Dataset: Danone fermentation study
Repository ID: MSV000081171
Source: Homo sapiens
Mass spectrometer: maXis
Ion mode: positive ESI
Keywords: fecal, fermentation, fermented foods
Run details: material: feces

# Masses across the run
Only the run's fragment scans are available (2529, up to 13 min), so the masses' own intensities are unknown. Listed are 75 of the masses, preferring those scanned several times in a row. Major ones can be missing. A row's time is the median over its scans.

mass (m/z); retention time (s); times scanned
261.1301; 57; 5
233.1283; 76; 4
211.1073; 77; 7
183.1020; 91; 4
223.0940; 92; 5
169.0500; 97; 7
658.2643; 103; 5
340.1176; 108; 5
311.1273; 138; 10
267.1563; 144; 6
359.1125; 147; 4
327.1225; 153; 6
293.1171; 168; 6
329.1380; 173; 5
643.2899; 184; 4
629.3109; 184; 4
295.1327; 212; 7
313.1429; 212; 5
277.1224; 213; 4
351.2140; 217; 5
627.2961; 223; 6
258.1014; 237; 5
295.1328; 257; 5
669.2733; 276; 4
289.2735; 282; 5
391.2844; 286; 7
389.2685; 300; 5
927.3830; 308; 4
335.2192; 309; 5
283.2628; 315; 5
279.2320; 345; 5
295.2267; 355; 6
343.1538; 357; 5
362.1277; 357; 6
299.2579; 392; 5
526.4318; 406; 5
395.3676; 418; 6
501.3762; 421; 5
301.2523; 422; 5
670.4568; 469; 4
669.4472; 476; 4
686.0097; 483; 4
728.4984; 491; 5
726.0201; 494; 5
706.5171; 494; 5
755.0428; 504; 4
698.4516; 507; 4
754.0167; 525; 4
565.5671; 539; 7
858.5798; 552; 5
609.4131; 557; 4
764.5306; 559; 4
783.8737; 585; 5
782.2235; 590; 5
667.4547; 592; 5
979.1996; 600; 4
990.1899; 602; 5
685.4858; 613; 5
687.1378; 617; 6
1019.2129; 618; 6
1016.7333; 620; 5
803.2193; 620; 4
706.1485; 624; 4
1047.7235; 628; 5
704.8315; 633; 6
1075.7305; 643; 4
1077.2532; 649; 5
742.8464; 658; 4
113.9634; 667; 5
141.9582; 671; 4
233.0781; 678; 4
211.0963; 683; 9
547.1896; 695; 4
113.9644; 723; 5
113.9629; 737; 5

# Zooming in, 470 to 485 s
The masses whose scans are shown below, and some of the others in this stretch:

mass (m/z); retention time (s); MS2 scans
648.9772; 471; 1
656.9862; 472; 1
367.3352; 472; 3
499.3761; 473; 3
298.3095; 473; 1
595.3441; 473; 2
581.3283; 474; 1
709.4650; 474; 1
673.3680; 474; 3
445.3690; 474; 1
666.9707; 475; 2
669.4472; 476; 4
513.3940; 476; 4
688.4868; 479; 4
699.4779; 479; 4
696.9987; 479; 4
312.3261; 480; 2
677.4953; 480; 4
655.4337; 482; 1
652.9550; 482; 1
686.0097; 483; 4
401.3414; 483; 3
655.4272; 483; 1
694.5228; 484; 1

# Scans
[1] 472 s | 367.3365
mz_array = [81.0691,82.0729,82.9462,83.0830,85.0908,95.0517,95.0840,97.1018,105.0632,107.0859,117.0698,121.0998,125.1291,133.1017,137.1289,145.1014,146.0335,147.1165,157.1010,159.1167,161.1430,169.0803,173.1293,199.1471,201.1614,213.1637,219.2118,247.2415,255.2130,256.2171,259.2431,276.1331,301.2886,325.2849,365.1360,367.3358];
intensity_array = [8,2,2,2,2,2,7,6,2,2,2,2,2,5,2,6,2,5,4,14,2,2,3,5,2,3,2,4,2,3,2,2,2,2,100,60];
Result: Ion formula C27H43+; adduct and structure open. This scan alone may not settle the call. Much of the strong signal is not assigned to this ion.

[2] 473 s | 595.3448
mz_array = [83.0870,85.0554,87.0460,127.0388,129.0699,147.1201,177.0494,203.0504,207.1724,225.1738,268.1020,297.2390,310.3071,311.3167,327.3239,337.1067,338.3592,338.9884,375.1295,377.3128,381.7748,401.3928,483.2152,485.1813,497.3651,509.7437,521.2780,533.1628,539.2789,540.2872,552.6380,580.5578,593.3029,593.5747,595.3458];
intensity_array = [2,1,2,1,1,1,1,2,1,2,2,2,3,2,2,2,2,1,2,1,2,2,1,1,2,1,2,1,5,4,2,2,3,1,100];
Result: Ion formula probably C30H52NaO10+. This ion alone may not settle the call.

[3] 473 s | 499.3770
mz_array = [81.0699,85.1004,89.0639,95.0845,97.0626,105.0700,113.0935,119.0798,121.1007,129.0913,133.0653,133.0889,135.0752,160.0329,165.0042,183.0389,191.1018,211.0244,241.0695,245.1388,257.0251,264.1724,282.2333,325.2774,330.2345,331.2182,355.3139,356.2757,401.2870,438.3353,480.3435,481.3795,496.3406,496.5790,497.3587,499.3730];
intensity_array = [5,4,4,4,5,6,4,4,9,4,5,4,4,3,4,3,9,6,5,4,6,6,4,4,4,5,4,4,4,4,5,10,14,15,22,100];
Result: Fragments with one fitting formula: 129.0913 C7H13O2+, 121.1007 C9H13+, 105.0700 C8H9+, 85.1004 C6H13+, 81.0699 C6H9+. Formula: undetermined. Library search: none.

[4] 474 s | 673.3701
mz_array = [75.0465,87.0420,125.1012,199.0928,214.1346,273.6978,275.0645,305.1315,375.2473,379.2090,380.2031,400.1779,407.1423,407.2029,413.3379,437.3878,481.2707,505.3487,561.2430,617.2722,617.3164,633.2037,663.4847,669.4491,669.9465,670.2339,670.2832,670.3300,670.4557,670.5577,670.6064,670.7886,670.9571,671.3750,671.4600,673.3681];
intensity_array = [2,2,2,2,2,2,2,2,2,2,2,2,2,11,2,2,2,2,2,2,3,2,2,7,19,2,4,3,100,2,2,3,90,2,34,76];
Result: Ion formula probably C39H54NaO8+. This ion alone may not settle the call. Much of the strong signal is not assigned to this ion.

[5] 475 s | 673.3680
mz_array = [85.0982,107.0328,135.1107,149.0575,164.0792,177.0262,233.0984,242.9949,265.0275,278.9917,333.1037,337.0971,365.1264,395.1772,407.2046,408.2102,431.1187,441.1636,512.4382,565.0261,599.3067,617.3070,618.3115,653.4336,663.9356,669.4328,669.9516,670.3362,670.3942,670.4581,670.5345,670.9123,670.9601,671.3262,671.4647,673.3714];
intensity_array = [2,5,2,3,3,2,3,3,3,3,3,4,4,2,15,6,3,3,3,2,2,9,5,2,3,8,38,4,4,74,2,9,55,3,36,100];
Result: Ion formula probably C39H54NaO8+. This ion alone may not settle the call. Much of the strong signal is not assigned to this ion.

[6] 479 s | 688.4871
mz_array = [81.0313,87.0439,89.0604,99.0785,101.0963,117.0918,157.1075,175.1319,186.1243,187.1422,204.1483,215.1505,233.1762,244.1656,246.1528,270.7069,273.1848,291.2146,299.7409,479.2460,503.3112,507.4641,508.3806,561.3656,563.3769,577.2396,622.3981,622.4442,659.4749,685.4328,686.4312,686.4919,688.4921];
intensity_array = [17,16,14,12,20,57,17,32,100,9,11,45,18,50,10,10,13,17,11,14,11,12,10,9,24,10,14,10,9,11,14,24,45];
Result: Fragments with one fitting formula: 157.1075 C6H13N4O+, 101.0963 C6H13O+, 89.0604 C4H9O2+, 87.0439 C4H7O2+. Formula: undetermined. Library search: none.

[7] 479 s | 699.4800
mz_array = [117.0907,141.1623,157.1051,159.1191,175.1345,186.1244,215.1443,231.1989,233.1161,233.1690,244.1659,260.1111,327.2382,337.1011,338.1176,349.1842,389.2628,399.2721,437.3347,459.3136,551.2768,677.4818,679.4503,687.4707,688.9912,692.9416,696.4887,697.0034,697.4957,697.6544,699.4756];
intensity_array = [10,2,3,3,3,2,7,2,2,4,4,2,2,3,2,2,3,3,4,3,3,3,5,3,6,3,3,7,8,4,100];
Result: Ion formula probably C40H68NaO8+. This ion alone may not settle the call.

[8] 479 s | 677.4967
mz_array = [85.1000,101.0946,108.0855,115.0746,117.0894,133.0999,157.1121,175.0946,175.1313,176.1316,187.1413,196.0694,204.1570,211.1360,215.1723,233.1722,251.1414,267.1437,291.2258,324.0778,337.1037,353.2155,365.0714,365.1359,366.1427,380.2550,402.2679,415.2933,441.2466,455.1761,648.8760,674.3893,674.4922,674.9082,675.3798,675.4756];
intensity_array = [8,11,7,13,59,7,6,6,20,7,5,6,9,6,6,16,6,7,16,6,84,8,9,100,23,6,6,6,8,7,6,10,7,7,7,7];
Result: Ion formula probably C40H69O8+. This scan alone may not settle the call.

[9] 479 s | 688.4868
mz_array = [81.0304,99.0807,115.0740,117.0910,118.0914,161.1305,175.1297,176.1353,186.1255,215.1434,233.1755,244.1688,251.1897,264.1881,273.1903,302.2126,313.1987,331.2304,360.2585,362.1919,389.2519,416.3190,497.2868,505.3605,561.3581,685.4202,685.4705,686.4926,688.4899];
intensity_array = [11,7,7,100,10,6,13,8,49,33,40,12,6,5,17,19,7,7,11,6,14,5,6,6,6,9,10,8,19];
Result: Fragments with one fitting formula: 117.0910 C6H13O2+, 99.0807 C6H11O+. Formula: undetermined. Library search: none.

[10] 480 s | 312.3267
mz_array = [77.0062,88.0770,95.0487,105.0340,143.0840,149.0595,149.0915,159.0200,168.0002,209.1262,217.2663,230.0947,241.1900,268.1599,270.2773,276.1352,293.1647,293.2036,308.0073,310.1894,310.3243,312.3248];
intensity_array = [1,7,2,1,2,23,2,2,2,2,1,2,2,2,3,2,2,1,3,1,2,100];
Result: Ion formula C20H42NO+; adduct and structure open. This scan alone may not settle the call.

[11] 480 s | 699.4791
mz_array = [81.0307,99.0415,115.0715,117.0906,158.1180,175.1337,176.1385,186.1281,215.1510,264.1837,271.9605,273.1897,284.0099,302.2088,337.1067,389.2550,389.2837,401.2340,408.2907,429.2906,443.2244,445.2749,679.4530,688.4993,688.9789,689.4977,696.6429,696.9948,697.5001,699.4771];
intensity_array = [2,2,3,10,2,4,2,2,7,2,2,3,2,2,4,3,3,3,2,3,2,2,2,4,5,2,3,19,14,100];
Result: Ion formula probably C40H68NaO8+. This ion alone may not settle the call.

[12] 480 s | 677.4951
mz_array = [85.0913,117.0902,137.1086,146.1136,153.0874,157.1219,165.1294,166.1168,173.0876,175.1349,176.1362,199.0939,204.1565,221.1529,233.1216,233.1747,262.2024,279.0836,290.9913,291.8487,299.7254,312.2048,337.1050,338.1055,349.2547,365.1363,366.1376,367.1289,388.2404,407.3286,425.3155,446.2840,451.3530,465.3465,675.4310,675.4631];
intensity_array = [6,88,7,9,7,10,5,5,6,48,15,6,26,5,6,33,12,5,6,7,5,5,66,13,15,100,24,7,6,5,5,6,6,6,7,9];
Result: Ion formula probably C40H69O8+. This scan alone may not settle the call.

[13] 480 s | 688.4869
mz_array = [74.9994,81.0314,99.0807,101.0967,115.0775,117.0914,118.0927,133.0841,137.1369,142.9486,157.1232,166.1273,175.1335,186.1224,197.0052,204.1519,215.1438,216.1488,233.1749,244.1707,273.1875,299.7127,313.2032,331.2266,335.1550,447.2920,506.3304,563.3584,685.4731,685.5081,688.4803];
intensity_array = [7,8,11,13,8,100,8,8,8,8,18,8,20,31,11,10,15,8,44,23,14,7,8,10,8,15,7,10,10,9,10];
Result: Fragments with one fitting formula: 117.0914 C6H13O2+, 101.0967 C6H13O+, 99.0807 C6H11O+. Formula: undetermined. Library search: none.

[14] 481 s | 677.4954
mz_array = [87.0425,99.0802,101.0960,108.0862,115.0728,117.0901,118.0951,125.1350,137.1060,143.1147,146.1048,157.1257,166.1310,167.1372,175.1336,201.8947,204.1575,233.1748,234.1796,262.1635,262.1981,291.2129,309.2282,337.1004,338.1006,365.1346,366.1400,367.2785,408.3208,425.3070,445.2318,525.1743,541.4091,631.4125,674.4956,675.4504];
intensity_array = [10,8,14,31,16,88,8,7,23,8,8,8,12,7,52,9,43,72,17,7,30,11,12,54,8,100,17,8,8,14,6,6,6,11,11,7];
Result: Ion formula probably C40H69O8+. This scan alone may not settle the call.

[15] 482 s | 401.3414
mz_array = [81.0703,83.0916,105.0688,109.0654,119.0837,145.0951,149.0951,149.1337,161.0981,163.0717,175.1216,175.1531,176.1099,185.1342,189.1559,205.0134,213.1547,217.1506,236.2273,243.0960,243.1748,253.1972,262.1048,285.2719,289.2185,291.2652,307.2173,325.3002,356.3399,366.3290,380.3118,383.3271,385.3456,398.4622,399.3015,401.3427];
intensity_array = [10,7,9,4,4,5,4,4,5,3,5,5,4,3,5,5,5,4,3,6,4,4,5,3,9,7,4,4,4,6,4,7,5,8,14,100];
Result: Ion formula probably C27H45O2+.

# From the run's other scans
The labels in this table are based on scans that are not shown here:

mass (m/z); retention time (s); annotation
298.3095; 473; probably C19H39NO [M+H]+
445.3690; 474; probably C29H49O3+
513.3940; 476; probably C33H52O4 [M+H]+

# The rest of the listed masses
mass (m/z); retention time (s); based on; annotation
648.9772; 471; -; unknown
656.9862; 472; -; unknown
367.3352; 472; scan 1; probably C27H43+ (the spectrum may be mixed)
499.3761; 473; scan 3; unknown
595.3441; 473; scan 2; tentatively C30H52NaO10+
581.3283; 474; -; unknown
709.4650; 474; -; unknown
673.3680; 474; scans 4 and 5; tentatively C39H54NaO8+ (the spectrum may be mixed)
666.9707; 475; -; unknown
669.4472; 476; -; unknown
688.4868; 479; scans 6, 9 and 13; unknown
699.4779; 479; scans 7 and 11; tentatively C40H68NaO8+
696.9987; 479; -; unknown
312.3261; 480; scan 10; probably C20H42NO+
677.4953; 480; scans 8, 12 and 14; tentatively C40H69O8+
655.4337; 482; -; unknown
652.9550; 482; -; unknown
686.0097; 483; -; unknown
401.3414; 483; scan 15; tentatively C27H45O2+
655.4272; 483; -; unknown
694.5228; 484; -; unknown